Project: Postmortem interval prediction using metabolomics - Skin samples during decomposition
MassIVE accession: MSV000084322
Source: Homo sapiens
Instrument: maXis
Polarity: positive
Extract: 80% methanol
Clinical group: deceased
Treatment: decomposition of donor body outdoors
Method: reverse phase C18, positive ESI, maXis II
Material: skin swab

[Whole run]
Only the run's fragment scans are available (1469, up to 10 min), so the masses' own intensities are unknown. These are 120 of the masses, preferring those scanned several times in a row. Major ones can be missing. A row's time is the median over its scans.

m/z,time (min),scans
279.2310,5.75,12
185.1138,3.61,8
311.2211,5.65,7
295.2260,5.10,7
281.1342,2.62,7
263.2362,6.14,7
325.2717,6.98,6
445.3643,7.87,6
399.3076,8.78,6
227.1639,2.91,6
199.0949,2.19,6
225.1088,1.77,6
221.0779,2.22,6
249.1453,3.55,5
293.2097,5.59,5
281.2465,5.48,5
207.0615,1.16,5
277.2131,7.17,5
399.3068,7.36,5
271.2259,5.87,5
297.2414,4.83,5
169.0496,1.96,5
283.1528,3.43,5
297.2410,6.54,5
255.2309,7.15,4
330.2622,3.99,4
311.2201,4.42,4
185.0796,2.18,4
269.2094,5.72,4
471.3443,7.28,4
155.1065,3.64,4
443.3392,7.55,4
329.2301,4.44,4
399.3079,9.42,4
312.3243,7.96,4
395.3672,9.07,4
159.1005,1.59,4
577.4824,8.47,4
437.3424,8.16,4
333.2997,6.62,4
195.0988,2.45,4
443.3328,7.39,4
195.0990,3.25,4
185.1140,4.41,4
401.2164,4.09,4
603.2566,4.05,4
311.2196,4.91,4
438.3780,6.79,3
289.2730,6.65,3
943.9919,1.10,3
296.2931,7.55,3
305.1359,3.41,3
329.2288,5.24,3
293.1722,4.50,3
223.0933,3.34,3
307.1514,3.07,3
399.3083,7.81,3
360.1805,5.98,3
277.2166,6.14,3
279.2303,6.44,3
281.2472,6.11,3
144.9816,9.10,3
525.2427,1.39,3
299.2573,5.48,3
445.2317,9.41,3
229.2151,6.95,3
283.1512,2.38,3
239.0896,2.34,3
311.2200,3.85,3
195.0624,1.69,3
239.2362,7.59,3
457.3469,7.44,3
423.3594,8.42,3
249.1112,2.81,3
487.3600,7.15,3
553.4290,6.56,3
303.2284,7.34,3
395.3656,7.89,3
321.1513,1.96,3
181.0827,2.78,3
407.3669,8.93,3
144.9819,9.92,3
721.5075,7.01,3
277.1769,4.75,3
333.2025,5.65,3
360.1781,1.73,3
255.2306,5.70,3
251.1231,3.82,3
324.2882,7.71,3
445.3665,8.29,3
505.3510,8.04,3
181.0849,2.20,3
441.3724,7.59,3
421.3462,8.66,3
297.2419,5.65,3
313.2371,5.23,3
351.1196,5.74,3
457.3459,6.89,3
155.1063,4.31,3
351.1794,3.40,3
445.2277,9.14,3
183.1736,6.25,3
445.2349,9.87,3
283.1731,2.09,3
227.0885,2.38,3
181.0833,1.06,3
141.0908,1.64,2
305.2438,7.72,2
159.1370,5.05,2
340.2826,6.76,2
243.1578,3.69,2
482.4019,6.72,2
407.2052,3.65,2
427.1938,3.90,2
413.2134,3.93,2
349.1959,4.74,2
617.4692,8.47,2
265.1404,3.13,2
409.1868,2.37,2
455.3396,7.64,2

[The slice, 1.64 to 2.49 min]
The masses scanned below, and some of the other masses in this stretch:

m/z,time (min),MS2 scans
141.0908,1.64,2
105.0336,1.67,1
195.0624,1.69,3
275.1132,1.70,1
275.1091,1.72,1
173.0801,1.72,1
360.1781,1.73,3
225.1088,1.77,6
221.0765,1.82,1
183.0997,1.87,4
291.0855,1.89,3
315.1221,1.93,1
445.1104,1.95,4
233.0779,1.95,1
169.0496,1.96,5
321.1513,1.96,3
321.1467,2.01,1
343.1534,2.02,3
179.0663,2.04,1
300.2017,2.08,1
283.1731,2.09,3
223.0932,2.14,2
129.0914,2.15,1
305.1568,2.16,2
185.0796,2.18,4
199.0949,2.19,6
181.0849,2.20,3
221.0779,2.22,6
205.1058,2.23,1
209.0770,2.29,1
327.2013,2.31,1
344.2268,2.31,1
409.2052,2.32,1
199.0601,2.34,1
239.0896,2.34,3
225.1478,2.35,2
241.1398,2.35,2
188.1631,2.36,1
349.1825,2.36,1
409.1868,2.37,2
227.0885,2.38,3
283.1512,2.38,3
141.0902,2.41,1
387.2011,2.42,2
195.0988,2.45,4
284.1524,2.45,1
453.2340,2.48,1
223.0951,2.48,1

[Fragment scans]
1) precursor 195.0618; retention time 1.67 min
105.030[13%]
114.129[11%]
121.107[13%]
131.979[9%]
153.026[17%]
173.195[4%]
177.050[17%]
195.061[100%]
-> Tentative composition C8H12NaO4+. A better scan would help confirm this.

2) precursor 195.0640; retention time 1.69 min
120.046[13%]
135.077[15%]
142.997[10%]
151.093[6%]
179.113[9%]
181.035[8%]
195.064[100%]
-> Tentative composition C10H11O4+. A better scan would help confirm this.

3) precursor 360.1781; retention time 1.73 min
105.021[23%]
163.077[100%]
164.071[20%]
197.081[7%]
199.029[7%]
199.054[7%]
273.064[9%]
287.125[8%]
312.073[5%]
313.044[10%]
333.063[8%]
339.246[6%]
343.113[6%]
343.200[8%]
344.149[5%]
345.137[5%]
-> Tentative composition C20H26NO5+. A better scan would help confirm this.
Fragment ions:
  163.077: C10H11O2+
  164.071: C9H10NO2+
  197.081: C10H13O4+
  287.125: C17H19O4+ loss of C3H7NO
  344.149: C19H22NO5+ loss of CH4

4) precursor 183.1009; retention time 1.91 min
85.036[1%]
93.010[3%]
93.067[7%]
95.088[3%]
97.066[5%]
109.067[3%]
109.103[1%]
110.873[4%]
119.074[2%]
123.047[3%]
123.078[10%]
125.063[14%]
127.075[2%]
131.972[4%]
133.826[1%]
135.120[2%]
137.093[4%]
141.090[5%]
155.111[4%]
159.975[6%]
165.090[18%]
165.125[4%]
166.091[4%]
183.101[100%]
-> The ion is C10H15O3+. A better scan would help confirm this.

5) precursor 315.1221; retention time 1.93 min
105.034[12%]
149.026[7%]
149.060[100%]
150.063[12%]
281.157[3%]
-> Likely Diethylene glycol dibenzoate, O=C(OCCOCCOC(=O)c1ccccc1)c1ccccc1 (C18H18O5, [M+H]+). A better scan would help confirm this.
Fragment ions:
  105.034: C7H5O+ benzoyl
  149.060: C9H9O2+ (piece *CCOC(=O)c1ccccc1)
Possible structures for C18H18O5 [M+H]+ (probability):
  Diethylene glycol dibenzoate, O=C(OCCOCCOC(=O)c1ccccc1)c1ccccc1, p=0.87
  something else, p=0.13

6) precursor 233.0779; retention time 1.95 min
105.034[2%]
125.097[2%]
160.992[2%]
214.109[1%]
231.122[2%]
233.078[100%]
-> Tentative composition C11H14NaO4+. This ion alone may not settle the call.

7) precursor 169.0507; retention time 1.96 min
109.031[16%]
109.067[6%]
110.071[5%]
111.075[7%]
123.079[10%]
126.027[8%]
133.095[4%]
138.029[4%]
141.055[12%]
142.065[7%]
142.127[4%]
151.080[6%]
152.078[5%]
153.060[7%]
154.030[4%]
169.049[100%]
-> Tentative composition C8H9O4+. A better scan would help confirm this.

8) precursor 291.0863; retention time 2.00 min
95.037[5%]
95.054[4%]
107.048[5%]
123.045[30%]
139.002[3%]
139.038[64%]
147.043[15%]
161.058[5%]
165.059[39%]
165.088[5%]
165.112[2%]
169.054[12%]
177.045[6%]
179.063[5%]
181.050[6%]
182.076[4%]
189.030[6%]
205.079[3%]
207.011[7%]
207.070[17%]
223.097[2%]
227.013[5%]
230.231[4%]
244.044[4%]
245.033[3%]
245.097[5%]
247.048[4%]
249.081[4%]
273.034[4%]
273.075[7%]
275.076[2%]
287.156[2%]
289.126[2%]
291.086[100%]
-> Ion C15H15O6+, likely [M+H]+ of C15H14O6; structure open. A better scan would help confirm this.
Fragment ions:
  107.048: C7H7O+
  123.045: C7H7O2+
  139.038: C7H7O3+
  147.043: C9H7O2+
  181.050: C9H9O4+
  273.075: C15H13O5+ loss of H2O
  291.086: C15H15O6+ precursor
Possible structures for C15H14O6 [M+H]+ (probability):
  epicatechin, Oc1cc(O)c2c(c1)OC(c1ccc(O)c(O)c1)C(O)C2, p=0.21
  3`,4,4`,5,7-Pentahydroxyflavan, Oc1cc(O)c2c(c1)OC(c1ccc(O)c(O)c1)CC2O, p=0.04
  O=C1C=CC(C2Oc3cc(O)cc(O)c3CC2O)CC1=O, p=0.04
  something else, p=0.71

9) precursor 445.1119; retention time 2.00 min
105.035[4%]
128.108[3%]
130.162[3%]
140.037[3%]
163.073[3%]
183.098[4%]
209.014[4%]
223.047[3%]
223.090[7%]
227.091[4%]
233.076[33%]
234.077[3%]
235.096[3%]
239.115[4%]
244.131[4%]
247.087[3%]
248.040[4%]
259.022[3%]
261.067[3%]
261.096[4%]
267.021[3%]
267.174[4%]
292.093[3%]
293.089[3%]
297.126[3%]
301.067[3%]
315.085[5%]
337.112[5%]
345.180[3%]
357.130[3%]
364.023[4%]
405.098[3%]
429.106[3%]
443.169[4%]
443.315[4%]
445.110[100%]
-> Tentative composition C20H22NaO10+. This ion alone may not settle the call.

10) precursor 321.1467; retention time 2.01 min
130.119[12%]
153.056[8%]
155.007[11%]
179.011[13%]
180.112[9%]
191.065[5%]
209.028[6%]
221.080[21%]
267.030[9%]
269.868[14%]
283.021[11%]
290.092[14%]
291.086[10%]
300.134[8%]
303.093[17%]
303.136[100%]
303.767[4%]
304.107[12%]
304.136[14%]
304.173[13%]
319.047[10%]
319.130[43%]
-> Precursor loses H2O to 303.136. Tentative formulas, best first: C13H25N2O5S+ 0.12; C16H21N2O5+ 0.10. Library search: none.

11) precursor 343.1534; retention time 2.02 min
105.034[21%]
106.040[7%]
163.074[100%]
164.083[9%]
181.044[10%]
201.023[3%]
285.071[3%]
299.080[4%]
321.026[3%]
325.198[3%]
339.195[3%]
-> [M+H]+ of C20H22O5; a weak lead is Di(propylene glycol) dibenzoate, CC(COCC(C)OC(=O)c1ccccc1)OC(=O)c1ccccc1 or something close to it. A better scan would help confirm this.
Fragment ions:
  105.034: C7H5O+
  163.074: C10H11O2+
Possible structures for C20H22O5 [M+H]+ (probability):
  Di(propylene glycol) dibenzoate, CC(COCC(C)OC(=O)c1ccccc1)OC(=O)c1ccccc1, p=0.35
  2-(2-benzoyloxypropoxy)propyl benzoate, CC(COC(=O)c1ccccc1)OCC(C)OC(=O)c1ccccc1, p=0.03
  something else, p=0.62

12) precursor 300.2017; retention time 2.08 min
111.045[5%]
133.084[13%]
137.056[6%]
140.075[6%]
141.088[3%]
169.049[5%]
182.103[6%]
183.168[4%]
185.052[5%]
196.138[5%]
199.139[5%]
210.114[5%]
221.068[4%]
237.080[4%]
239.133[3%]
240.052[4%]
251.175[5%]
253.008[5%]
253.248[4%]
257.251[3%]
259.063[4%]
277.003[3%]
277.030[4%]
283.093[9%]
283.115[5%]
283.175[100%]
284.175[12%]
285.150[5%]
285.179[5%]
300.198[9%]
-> Likely Hexaethylene glycol, OCCOCCOCCOCCOCCOCCO (C12H26O7, [M+NH4]+). Likely class: Organooxygen compounds. A better scan would help confirm this.
Fragment ions:
  111.045: C6H7O2+
  182.103: C6H16NO5+
  283.175: C12H27O7+ loss of NH3
Possible structures for C12H26O7 [M+NH4]+ (probability):
  Hexaethylene glycol, OCCOCCOCCOCCOCCOCCO, p=0.87
  something else, p=0.13

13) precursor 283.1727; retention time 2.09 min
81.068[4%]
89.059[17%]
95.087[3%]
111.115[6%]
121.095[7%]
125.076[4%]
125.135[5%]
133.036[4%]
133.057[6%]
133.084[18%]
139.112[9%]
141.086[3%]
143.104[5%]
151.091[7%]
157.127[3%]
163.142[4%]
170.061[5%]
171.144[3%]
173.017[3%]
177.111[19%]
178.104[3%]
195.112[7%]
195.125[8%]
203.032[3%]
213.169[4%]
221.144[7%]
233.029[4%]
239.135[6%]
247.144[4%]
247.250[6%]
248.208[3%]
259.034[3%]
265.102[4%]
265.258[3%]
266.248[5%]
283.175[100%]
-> Elutes with scan 12, and the two masses fit one molecule, C12H26O7, as [M+NH4]+ there and [M+H]+ here. The ion is then C12H27O7+.

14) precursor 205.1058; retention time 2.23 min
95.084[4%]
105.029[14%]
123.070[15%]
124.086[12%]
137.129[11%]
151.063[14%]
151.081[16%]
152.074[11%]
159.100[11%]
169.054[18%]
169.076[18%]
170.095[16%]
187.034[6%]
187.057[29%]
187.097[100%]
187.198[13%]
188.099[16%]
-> The ion is C9H17O5+. A better scan would help confirm this.

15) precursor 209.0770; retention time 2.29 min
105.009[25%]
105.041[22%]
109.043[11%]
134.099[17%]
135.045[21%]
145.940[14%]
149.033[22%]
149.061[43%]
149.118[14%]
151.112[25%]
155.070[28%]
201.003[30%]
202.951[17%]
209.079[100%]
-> Tentative composition C9H14NaO4+. A better scan would help confirm this.

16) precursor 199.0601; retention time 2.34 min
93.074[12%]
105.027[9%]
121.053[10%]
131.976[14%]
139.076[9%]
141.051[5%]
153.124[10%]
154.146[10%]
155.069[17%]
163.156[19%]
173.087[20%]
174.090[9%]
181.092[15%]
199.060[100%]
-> Tentative composition C9H11O5+. A better scan would help confirm this.

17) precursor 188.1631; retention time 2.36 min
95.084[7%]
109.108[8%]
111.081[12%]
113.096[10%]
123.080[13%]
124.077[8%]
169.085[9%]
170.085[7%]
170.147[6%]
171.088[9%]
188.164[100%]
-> The ion is C10H22NO2+. A better scan would help confirm this.

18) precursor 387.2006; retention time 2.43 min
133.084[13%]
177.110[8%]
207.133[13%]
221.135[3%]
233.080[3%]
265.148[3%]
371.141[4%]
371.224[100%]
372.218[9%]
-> Tentative composition C19H31O8+. A better scan would help confirm this. Much of the strong signal is not assigned to this ion.

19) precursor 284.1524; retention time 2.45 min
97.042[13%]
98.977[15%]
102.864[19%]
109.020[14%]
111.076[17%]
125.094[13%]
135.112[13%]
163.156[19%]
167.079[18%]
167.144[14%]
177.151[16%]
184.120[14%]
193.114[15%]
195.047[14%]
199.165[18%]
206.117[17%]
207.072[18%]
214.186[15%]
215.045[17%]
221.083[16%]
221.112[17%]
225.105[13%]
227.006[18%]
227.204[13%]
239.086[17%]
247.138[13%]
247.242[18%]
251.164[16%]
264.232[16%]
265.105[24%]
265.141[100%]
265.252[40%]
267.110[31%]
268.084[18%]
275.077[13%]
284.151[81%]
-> By mass alone: 163.156 C6H19N4O+. No confident formula. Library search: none.

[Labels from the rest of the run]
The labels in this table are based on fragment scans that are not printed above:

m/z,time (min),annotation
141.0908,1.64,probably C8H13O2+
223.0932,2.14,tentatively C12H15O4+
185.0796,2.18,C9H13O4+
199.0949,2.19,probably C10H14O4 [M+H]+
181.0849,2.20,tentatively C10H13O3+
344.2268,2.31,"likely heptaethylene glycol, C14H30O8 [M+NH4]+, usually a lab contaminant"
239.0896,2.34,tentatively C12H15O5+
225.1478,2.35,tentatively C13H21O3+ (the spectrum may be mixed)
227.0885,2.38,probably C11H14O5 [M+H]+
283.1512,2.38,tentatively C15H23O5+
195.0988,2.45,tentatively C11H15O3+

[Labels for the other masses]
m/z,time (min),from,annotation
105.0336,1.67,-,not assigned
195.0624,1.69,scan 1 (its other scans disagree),tentatively C8H12NaO4+
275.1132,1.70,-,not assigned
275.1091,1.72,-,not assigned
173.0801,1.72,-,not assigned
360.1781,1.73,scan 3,tentatively C20H26NO5+
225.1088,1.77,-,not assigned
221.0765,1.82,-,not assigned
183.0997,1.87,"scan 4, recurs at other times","probably C10H15O3+ (perhaps background, or a peak's tail)"
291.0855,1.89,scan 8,probably C15H14O6 [M+H]+
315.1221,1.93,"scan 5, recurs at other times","likely Diethylene glycol dibenzoate, C18H18O5 [M+H]+, usually a lab contaminant (perhaps background, or a peak's tail)"
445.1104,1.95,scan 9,tentatively C20H22NaO10+
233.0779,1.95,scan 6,tentatively C11H14NaO4+
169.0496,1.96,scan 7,tentatively C8H9O4+
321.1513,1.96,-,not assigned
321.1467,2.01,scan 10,not assigned
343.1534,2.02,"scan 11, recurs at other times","tentatively Di(propylene glycol) dibenzoate or an isomer, C20H22O5 [M+H]+, usually a lab contaminant (perhaps background, or a peak's tail)"
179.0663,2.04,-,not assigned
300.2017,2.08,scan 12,"likely Hexaethylene glycol, C12H26O7 [M+NH4]+, usually a lab contaminant"
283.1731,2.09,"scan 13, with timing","probably [M+H]+ of the molecule that gives 300.2017 (likely Hexaethylene glycol), usually a lab contaminant"
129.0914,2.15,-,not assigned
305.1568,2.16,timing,"probably [M+Na]+ of the molecule that gives 300.2017 (likely Hexaethylene glycol), usually a lab contaminant"
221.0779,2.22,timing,probably [M+Na]+ of the molecule that gives 199.0949 (C10H14O4)
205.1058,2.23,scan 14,probably C9H17O5+
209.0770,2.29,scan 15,tentatively C9H14NaO4+
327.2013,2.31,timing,"probably [M+H]+ of the molecule that gives 344.2268 (likely heptaethylene glycol), usually a lab contaminant"
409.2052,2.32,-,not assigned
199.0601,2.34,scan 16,tentatively C9H11O5+
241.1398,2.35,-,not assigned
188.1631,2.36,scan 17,probably C10H22NO2+
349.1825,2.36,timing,"probably [M+Na]+ of the molecule that gives 344.2268 (likely heptaethylene glycol), usually a lab contaminant"
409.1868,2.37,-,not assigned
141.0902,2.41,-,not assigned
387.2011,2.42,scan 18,tentatively C19H31O8+ (the spectrum may be mixed)
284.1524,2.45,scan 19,not assigned
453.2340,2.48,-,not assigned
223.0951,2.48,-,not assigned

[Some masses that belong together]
- At 2.08 min, 3 masses probably come from one molecule, likely Hexaethylene glycol (C12H26O7), usually a lab contaminant: 300.2017 [M+NH4]+, 283.1731 [M+H]+ and 305.1568 [M+Na]+.
- At 2.19 min, 2 masses probably come from one molecule, C10H14O4: 199.0949 [M+H]+ and 221.0779 [M+Na]+.
- At 2.31 min, 3 masses probably come from one molecule, likely heptaethylene glycol (C14H30O8), usually a lab contaminant: 344.2268 [M+NH4]+, 327.2013 [M+H]+ and 349.1825 [M+Na]+.